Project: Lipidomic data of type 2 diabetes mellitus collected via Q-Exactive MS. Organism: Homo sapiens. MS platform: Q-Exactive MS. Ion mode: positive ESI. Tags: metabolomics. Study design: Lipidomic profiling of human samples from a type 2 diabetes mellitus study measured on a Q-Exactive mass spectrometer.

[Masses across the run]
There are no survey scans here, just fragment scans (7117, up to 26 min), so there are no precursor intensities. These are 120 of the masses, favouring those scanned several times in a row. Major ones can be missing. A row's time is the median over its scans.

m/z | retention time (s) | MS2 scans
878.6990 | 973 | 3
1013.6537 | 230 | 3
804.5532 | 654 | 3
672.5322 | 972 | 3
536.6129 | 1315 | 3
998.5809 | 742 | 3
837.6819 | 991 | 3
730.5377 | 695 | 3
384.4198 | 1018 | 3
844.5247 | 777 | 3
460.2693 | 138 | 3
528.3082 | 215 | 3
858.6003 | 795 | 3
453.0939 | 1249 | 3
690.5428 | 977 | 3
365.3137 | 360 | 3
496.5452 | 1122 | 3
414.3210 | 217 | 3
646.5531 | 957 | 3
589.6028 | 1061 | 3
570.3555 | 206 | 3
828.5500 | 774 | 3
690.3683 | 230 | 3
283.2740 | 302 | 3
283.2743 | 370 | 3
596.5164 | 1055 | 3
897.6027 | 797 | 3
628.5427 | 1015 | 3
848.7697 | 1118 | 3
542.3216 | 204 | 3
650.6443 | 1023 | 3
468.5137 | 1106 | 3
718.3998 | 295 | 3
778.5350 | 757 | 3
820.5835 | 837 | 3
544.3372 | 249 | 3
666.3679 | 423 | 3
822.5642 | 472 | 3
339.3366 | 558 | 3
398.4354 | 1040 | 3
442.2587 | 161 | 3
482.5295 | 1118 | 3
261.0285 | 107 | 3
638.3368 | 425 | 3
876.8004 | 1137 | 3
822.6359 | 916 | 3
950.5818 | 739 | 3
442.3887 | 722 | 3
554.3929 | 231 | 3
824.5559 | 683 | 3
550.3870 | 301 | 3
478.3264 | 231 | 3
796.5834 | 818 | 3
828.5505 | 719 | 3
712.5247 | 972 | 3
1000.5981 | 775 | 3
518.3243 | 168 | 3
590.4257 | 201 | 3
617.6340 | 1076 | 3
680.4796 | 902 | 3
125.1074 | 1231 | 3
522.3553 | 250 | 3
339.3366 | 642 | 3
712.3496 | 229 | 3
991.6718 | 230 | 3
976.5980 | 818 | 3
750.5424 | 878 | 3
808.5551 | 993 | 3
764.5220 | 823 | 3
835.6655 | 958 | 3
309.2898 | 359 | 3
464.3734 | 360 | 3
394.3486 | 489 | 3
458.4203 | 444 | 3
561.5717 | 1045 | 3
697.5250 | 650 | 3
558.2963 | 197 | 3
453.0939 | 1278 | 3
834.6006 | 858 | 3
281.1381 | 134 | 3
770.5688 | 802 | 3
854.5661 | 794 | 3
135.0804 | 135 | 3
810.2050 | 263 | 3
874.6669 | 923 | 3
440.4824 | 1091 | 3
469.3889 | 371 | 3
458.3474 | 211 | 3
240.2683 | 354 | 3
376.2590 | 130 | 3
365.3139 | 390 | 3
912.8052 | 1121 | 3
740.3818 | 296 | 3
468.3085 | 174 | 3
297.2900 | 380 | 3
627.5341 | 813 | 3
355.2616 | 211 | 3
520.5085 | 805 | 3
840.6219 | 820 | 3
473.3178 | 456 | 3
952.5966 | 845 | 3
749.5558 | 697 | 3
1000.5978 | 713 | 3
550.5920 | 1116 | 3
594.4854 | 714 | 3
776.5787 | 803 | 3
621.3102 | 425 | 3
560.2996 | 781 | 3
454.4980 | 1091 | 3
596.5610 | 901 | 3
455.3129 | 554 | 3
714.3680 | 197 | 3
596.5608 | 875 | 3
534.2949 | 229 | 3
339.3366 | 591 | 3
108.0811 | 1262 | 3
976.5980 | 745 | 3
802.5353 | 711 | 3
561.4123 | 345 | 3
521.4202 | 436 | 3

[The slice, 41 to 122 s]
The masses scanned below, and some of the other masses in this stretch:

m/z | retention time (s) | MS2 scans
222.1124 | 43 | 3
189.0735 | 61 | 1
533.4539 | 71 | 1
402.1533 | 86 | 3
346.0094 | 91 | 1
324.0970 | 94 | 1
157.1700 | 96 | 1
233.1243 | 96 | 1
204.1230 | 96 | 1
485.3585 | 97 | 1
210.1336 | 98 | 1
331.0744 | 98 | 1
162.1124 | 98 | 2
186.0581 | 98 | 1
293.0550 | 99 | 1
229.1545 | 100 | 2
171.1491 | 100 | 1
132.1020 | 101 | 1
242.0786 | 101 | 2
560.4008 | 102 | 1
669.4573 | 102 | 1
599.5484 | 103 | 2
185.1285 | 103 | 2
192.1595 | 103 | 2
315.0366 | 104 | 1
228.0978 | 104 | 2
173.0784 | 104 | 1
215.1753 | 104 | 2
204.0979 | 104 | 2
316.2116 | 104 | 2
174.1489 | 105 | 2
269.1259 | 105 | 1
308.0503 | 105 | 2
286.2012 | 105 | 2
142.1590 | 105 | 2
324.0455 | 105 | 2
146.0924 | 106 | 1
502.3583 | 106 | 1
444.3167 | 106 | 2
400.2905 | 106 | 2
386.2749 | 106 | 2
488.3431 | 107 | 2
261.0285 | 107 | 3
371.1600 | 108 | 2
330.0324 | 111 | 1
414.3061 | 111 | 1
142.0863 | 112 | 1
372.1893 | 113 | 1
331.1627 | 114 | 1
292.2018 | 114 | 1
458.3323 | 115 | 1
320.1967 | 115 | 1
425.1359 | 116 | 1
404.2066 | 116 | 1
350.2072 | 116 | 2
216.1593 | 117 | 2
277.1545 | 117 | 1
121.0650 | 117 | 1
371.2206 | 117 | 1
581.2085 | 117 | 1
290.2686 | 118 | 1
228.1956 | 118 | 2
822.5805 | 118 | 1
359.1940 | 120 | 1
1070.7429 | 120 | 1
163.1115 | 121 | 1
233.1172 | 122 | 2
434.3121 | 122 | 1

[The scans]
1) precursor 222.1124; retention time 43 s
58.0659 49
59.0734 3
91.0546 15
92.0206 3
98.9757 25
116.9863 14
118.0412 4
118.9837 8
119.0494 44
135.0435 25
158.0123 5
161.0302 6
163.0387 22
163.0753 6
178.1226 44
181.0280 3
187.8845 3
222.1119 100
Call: Ion formula C12H16NO3+; adduct and structure open.
Peak formulas, by exact mass: 222.1119 = precursor; 178.1226 = C11H16NO+ loss of CO2; 163.0753 = C10H11O2+ loss of C2H5NO; 163.0387 = C9H7O3+ loss of C3H9N; 135.0435 = C8H7O2+ loss of C4H9NO; 119.0494 = C8H7O+; 91.0546 = C7H7+; 58.0659 = C3H8N+

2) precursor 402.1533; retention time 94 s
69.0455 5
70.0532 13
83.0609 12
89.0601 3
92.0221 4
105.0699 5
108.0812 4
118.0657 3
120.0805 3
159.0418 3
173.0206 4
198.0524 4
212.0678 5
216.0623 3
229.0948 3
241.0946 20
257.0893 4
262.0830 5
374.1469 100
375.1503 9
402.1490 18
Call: Fragments with one fitting formula: 105.0699 C8H9+, 83.0609 C4H7N2+. Formula: undetermined. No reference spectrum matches.

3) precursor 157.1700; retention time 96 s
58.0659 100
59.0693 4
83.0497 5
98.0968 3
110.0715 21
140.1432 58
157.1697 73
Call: [M+H]+ of 4-Amino-2,2,6,6-tetramethylpyridine (C9H20N2); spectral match. CC1(C)CC(N)CC(C)(C)N1.
Peak formulas, by exact mass: 157.1697 = precursor; 140.1432 = C9H18N+ loss of NH3; 58.0659 = C3H8N+ loss of C6H13N

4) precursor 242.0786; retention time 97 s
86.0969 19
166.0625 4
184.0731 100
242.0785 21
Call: Best ion formula, uncertain: C7H17NO6P+. This scan alone may not settle the call.
Peak formulas, by exact mass: 242.0785 = precursor; 184.0731 = C5H15NO4P+ loss of C2H2O2; 86.0969 = C5H12N+
Ranked candidates for C7H17NO6P [M+H]+: C[N+](C)(C)CCOP(=O)(O)OCC(=O)O 0.24; other 0.76

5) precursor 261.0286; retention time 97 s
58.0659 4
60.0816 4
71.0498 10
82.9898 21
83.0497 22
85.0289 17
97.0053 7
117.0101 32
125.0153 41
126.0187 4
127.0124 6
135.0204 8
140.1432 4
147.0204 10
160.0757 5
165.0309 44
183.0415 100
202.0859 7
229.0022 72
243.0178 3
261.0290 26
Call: Reads as calcium adduct ion (CaC8H13O7+).

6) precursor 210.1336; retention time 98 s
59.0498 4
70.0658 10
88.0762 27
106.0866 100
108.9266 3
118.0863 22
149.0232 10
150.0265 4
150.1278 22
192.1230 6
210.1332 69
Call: Ion formula C8H20NO5+; adduct and structure open. Class: Organonitrogen compounds.
Peak formulas, by exact mass: 210.1332 = precursor; 192.1230 = C8H18NO4+ loss of H2O; 118.0863 = C5H12NO2+ loss of C3H8O3; 106.0866 = C4H12NO2+; 88.0762 = C4H10NO+; 70.0658 = C4H8N+

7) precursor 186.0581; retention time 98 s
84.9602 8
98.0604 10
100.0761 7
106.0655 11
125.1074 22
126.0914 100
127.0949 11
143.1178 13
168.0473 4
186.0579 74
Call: Best ion formula, uncertain: C8H12NO2S+. The call may need more than this one scan.
Peak formulas, by exact mass: 186.0579 = precursor; 126.0914 = C7H12NO+ loss of COS; 106.0655 = C7H8N+ loss of CH4O2S; 100.0761 = C5H10NO+ loss of C3H2OS; 98.0604 = C5H8NO+ loss of C3H4OS

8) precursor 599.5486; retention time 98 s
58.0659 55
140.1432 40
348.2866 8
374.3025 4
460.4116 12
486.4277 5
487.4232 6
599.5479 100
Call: Best ion formula, uncertain: C35H67N8+.
Peak formulas, by exact mass: 599.5479 = precursor; 487.4232 = C27H51N8+; 486.4277 = C28H52N7+; 374.3025 = C20H36N7+; 140.1432 = C9H18N+; 58.0659 = C3H8N+
Ranked candidates for C35H66N8 [M+H]+: CC(C)(C)CC(C)(C)Nc1nc2nc(n1)N(C1CC(C)(C)NC(C)(C)C1)CCCCCCN2C1CC(C)(C)NC(C)(C)C1 0.16; Cc1nc(NC2CCCCC2)nc(N(CCCCCCN(C)C2CC(C)(C)NC(C)(C)C2)C2CC(C)(C)NC(C)(C)C2)n1 0.10; other 0.74

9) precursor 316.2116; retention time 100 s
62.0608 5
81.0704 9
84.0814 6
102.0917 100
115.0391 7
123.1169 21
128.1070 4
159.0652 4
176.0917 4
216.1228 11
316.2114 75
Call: Ion C16H30NO5+, likely [M+H]+ of C16H29NO5; structure open. Class: Fatty Acyls.
Peak formulas, by exact mass: 316.2114 = precursor; 216.1228 = C10H18NO4+; 128.1070 = C7H14NO+; 123.1169 = C9H15+; 115.0391 = C5H7O3+; 102.0917 = C5H12NO+; 84.0814 = C5H10N+; 81.0704 = C6H9+; 62.0608 = C2H8NO+
Ranked candidates for C16H29NO5 [M+H]+: COC(=O)CCC(=O)OCCN1C(C)(C)CC(O)CC1(C)C 0.11; CC1(C)CC(OC(=O)CCCC(=O)O)CC(C)(C)N1CCO (in silico) 0.03; COC(=O)CCC(=O)OC1CC(C)(C)N(CCO)C(C)(C)C1 (in silico) 0.03; other 0.83

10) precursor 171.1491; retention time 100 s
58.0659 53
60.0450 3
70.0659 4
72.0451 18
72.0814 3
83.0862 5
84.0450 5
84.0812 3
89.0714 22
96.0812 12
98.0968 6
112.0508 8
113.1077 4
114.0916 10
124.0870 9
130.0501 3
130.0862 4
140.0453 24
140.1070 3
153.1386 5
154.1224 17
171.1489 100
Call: Ion C9H19N2O+, likely [M+H]+ of C9H18N2O; structure open.
Peak formulas, by exact mass: 171.1489 = precursor; 154.1224 = C9H16NO+ loss of NH3; 153.1386 = C9H17N2+ loss of H2O; 140.1070 = C8H14NO+ loss of CH5N; 114.0916 = C6H12NO+ loss of C3H7N; 113.1077 = C6H13N2+ loss of C3H6O; 98.0968 = C6H12N+ loss of C3H7NO; 96.0812 = C6H10N+ loss of C3H9NO; 89.0714 = C3H9N2O+ loss of C6H10; 84.0812 = C5H10N+ loss of C4H9NO; 84.0450 = C4H6NO+ loss of C5H13N; 83.0862 = C6H11+ loss of C3H8N2O; 72.0814 = C4H10N+ loss of C5H9NO; 72.0451 = C3H6NO+ loss of C6H13N; 70.0659 = C4H8N+; 60.0450 = C2H6NO+; 58.0659 = C3H8N+
Ranked candidates for C9H18N2O [M+H]+: 6-amino-N-cyclopropylhexanamide, NCCCCCC(=O)NC1CC1 0.28; other 0.72

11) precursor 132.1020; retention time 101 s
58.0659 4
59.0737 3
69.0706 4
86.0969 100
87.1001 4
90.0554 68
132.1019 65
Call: Ion formula C6H14NO2+; adduct and structure open. Class: Carboxylic acids and derivatives.
Peak formulas, by exact mass: 132.1019 = precursor; 90.0554 = C3H8NO2+ loss of C3H6; 86.0969 = C5H12N+ loss of CH2O2; 58.0659 = C3H8N+ loss of C3H6O2

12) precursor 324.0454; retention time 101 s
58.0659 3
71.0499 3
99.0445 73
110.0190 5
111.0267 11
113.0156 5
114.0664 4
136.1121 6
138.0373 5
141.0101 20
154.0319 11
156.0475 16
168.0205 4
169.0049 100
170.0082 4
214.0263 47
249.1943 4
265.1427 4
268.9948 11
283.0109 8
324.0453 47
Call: Fragments with one fitting formula: 99.0445 C5H7O2+. Formula: undetermined. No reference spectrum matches.

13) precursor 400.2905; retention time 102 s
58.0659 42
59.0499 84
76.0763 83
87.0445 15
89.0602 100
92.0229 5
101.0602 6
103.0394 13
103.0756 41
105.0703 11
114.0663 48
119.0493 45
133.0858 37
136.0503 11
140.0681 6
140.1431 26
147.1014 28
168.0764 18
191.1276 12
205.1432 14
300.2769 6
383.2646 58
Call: Best ion formula, uncertain: C18H42NO8+. Class: Organooxygen compounds.
Peak formulas, by exact mass: 383.2646 = C18H39O8+ loss of NH3; 205.1432 = C10H21O4+; 191.1276 = C9H19O4+; 147.1014 = C7H15O3+; 133.0858 = C6H13O3+; 119.0493 = C8H7O+; 105.0703 = C8H9+; 103.0756 = C5H11O2+; 103.0394 = C4H7O3+; 101.0602 = C5H9O2+; 89.0602 = C4H9O2+; 87.0445 = C4H7O2+; 59.0499 = C3H7O+

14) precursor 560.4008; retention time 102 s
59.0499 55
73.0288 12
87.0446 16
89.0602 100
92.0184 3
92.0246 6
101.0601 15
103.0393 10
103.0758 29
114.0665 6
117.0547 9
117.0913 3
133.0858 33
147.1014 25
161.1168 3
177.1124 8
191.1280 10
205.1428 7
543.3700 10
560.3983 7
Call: Ion C26H58NO11+, likely [M+NH4]+ of C26H54O11; structure open.
Peak formulas, by exact mass: 560.3983 = precursor; 191.1280 = C9H19O4+; 177.1124 = C8H17O4+; 147.1014 = C7H15O3+; 133.0858 = C6H13O3+; 117.0547 = C5H9O3+; 103.0758 = C5H11O2+; 103.0393 = C4H7O3+; 101.0601 = C5H9O2+; 89.0602 = C4H9O2+; 87.0446 = C4H7O2+; 73.0288 = C3H5O2+; 59.0499 = C3H7O+

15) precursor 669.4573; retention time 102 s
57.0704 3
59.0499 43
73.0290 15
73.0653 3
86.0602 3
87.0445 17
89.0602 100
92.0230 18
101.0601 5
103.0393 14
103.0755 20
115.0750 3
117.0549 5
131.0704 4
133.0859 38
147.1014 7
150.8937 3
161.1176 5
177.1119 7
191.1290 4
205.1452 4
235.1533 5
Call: Fragments with one fitting formula: 133.0859 C6H13O3+, 117.0549 C5H9O3+, 103.0755 C5H11O2+, 103.0393 C4H7O3+, 101.0601 C5H9O2+, 89.0602 C4H9O2+, 87.0445 C4H7O2+, 73.0290 C3H5O2+. Formula: undetermined. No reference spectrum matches.

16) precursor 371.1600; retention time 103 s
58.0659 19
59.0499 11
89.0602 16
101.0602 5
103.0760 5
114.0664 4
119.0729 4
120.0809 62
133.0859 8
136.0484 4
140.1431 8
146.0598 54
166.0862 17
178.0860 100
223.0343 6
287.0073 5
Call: Likely COC(=O)NC(Cc1ccccc1)C(=O)NC(Cc1ccccc1)C(=O)O or a close isomer (C20H22N2O5, [M+H]+).
Peak formulas, by exact mass: 178.0860 = C10H12NO2+; 166.0862 = C9H12NO2+; 146.0598 = C9H8NO+; 120.0809 = C8H10N+; 103.0760 = C5H11O2+; 101.0602 = C5H9O2+; 59.0499 = C3H7O+; 58.0659 = C3H8N+

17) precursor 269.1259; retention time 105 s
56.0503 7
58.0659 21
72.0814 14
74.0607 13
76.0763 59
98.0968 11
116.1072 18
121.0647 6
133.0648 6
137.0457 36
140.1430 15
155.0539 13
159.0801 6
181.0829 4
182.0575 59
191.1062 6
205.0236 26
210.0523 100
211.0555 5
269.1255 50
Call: Ion formula C14H18N2NaO2+; adduct and structure open. This ion alone may not settle the call.
Peak formulas, by exact mass: 269.1255 = precursor; 210.0523 = C11H9NNaO2+ loss of C3H9N; 191.1062 = C12H15O2+ loss of C2H3N2Na; 182.0575 = C10H9NNaO+ loss of C4H9NO; 159.0801 = C11H11O+; 133.0648 = C9H9O+; 121.0647 = C8H9O+; 116.1072 = C6H14NO+; 98.0968 = C6H12N+; 76.0763 = C3H10NO+; 74.0607 = C3H8NO+; 72.0814 = C4H10N+; 58.0659 = C3H8N+; 56.0503 = C3H6N+

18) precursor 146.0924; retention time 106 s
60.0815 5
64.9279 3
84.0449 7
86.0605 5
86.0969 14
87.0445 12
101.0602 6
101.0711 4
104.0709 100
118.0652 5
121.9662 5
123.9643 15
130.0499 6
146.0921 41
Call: Ion formula C5H12N3O2+; adduct and structure open.
Peak formulas, by exact mass: 146.0921 = precursor; 104.0709 = C4H10NO2+ loss of CH2N2; 101.0711 = C4H9N2O+ loss of CH3NO; 87.0445 = C4H7O2+ loss of CH5N3; 86.0605 = C4H8NO+ loss of CH4N2O; 84.0449 = C4H6NO+ loss of CH6N2O; 60.0815 = C3H10N+ loss of C2H2N2O2

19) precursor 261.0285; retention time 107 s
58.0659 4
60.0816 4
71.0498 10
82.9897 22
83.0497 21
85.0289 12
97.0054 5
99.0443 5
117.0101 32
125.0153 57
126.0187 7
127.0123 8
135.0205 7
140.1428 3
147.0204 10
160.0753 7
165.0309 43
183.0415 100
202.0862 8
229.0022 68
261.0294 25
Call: Reads as calcium adduct ion (CaC8H13O7+).

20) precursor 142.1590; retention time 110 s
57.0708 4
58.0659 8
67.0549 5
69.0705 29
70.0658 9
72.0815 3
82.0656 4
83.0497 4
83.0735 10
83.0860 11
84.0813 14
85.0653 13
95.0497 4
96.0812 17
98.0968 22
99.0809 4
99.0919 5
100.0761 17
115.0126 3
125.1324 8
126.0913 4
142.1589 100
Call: Ion formula C9H20N+; adduct and structure open.
Peak formulas, by exact mass: 142.1589 = precursor; 125.1324 = C9H17+ loss of NH3; 98.0968 = C6H12N+ loss of C3H8; 84.0813 = C5H10N+ loss of C4H10; 83.0860 = C6H11+ loss of C3H9N; 72.0815 = C4H10N+ loss of C5H10; 70.0658 = C4H8N+ loss of C5H12; 69.0705 = C5H9+ loss of C4H11N; 67.0549 = C5H7+; 58.0659 = C3H8N+ loss of C6H12; 57.0708 = C4H9+ loss of C5H11N

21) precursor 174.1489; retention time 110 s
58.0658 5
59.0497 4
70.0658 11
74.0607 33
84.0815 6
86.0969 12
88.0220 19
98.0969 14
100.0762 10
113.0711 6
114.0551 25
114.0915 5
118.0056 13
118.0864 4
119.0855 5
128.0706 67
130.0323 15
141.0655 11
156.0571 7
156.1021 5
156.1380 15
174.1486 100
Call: Ion formula C9H20NO2+; adduct and structure open.

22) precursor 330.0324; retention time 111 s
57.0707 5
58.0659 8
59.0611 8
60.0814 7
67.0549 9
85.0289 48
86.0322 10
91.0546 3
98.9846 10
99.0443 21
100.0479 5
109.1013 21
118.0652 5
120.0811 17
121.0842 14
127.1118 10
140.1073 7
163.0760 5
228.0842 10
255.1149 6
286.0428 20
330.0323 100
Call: C15H14ClNO2S, seen as [M+Na]+; assigned to Clopidogrel carboxylic acid, O=C(O)C(c1ccccc1Cl)N1CCc2sccc2C1. This ion alone may not settle the call.
Peak formulas, by exact mass: 330.0323 = precursor; 286.0428 = C14H14ClNNaS+ loss of CO2; 228.0842 = C14H14NS+; 163.0760 = C10H11O2+; 120.0811 = C8H10N+; 118.0652 = C8H8N+; 99.0443 = C5H7O2+; 91.0546 = C7H7+ benzyl/tropylium; 85.0289 = C4H5O2+; 67.0549 = C5H7+; 60.0814 = C3H10N+; 58.0659 = C3H8N+; 57.0707 = C4H9+

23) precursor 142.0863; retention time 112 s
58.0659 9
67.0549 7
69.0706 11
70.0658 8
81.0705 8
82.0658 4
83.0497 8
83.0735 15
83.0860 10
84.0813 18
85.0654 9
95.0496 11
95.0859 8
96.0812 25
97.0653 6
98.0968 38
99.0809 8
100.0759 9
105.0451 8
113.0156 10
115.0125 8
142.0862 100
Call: Ion formula C7H12NO2+; adduct and structure open.
Peak formulas, by exact mass: 142.0862 = precursor; 100.0759 = C5H10NO+ loss of C2H2O; 99.0809 = C6H11O+ loss of HNCO; 98.0968 = C6H12N+ loss of CO2; 97.0653 = C6H9O+ loss of CH3NO; 96.0812 = C6H10N+ loss of CH2O2; 95.0496 = C6H7O+ loss of CH5NO; 85.0654 = C5H9O+ loss of C2H3NO; 84.0813 = C5H10N+ loss of C2H2O2; 83.0860 = C6H11+ loss of CHNO2; 83.0497 = C5H7O+ loss of C2H5NO; 82.0658 = C5H8N+ loss of C2H4O2; 81.0705 = C6H9+ loss of CH3NO2; 70.0658 = C4H8N+ loss of C3H4O2; 69.0706 = C5H9+ loss of C2H3NO2; 67.0549 = C5H7+ loss of C2H5NO2; 58.0659 = C3H8N+ loss of C4H4O2

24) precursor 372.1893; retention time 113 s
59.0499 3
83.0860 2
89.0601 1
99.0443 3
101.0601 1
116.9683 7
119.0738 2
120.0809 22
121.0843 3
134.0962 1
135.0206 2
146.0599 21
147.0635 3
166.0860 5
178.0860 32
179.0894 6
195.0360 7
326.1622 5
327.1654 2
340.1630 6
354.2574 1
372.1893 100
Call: Ion formula C18H27N3NaO4+; adduct and structure open. This ion alone may not settle the call.
Peak formulas, by exact mass: 372.1893 = precursor; 340.1630 = C17H23N3NaO3+ loss of CH4O; 178.0860 = C10H12NO2+; 166.0860 = C9H12NO2+; 146.0599 = C9H8NO+; 134.0962 = C9H12N+; 120.0809 = C8H10N+; 99.0443 = C5H7O2+; 83.0860 = C6H11+; 59.0499 = C3H7O+

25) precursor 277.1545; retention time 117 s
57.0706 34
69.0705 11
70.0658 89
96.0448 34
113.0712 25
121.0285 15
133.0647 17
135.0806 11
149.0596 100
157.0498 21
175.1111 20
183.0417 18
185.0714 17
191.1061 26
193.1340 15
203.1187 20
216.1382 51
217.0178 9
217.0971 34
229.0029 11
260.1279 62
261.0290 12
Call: Ion formula C15H21N2O3+; adduct and structure open.
Peak formulas, by exact mass: 260.1279 = C15H18NO3+ loss of NH3; 217.0971 = C12H13N2O2+ loss of C3H8O; 216.1382 = C14H18NO+ loss of CH3NO2; 203.1187 = C12H15N2O+ loss of C3H6O2; 193.1340 = C11H17N2O+ loss of C4H4O2; 149.0596 = C9H9O2+; 135.0806 = C9H11O+; 133.0647 = C9H9O+; 121.0285 = C7H5O2+; 113.0712 = C5H9N2O+; 96.0448 = C5H6NO+; 70.0658 = C4H8N+; 69.0705 = C5H9+; 57.0706 = C4H9+

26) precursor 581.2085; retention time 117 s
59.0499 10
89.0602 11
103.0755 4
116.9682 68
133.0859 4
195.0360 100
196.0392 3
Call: Formula C32H31F3N2O3S ([M+H]+), rings plus double bonds: 17. No structure assigned.
Peak formulas, by exact mass: 116.9682 = C3FNOS+•; 59.0499 = C3H7O+

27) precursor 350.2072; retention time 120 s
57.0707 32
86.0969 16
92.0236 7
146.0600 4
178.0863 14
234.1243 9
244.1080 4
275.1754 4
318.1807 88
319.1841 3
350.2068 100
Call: Ion C18H28N3O4+, likely [M+H]+ of C18H27N3O4; structure open.

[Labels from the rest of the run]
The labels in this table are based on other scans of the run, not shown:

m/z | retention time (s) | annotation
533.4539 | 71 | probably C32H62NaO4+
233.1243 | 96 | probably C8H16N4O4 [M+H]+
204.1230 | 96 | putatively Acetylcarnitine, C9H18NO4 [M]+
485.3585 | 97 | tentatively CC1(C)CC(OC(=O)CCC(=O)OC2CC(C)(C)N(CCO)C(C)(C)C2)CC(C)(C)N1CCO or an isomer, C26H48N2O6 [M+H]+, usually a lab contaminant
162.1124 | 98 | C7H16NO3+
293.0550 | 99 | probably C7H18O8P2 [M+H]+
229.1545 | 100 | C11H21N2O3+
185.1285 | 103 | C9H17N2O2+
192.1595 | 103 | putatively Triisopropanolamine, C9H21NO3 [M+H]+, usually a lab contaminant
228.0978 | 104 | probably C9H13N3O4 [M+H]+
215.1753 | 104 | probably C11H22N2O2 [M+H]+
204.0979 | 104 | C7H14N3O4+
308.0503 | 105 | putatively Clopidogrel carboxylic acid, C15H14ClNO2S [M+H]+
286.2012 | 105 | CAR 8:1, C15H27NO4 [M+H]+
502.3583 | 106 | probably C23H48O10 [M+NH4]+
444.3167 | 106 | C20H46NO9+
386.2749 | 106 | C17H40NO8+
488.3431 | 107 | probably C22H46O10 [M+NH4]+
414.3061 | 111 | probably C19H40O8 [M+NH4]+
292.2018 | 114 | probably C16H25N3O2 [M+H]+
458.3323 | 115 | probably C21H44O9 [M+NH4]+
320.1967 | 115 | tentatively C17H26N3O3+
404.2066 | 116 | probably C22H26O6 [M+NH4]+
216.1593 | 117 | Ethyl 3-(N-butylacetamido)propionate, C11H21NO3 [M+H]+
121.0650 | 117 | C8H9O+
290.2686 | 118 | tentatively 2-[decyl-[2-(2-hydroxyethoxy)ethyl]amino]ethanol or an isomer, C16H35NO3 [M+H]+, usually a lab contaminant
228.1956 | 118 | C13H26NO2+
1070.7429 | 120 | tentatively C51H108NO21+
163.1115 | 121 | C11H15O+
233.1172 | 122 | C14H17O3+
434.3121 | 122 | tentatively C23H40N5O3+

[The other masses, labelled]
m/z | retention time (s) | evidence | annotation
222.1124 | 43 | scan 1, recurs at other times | C12H16NO3+ (perhaps background, or a peak's tail)
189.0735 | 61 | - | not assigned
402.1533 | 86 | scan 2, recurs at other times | not assigned (perhaps background, or a peak's tail)
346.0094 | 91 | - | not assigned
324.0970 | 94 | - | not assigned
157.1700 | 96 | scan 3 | putatively 4-Amino-2,2,6,6-tetramethylpyridine, C9H20N2 [M+H]+, usually a lab contaminant
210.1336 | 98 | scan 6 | C8H20NO5+
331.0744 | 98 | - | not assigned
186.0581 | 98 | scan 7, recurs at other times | tentatively C8H12NO2S+ (perhaps background, or a peak's tail)
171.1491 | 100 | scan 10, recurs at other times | probably C9H18N2O [M+H]+ (perhaps background, or a peak's tail)
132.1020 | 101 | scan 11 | C6H14NO2+
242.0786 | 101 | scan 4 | tentatively C7H17NO6P+
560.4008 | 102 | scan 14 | probably C26H54O11 [M+NH4]+
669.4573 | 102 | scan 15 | not assigned
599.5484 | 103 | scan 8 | tentatively C35H67N8+
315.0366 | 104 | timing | probably [M+Na]+ of the molecule that gives 293.0550 (C7H18O8P2)
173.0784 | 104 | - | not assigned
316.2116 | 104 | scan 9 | probably C16H29NO5 [M+H]+
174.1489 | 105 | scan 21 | probably C9H20NO2+
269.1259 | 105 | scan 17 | probably C14H18N2NaO2+
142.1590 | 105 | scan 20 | C9H20N+
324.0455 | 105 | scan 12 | not assigned
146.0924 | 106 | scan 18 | C5H12N3O2+
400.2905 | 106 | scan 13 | tentatively C18H42NO8+
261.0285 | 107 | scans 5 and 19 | probably a calcium adduct ion
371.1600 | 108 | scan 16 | likely COC(=O)NC(Cc1ccccc1)C(=O)NC(Cc1ccccc1)C(=O)O or an isomer, C20H22N2O5 [M+H]+
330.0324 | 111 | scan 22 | likely Clopidogrel carboxylic acid, C15H14ClNO2S [M+Na]+
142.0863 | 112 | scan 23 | C7H12NO2+
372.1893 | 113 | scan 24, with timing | probably [M+Na]+ of the molecule that gives 350.2072 (C18H27N3O4)
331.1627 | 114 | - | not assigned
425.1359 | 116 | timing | probably [M+K]+ of the molecule that gives 404.2066 (C22H26O6)
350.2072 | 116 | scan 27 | probably C18H27N3O4 [M+H]+
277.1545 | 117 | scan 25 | C15H21N2O3+
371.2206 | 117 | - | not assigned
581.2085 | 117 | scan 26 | probably C32H31F3N2O3S [M+H]+
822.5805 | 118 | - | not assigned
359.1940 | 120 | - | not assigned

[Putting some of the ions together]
- At 99 s, 2 masses probably come from one molecule, C7H18O8P2: 293.0550 [M+H]+ and 315.0366 [M+Na]+.
- At 116 s, 2 masses probably come from one molecule, C22H26O6: 404.2066 [M+NH4]+ and 425.1359 [M+K]+.
- At 116 s, 2 masses probably come from one molecule, C18H27N3O4: 350.2072 [M+H]+ and 372.1893 [M+Na]+.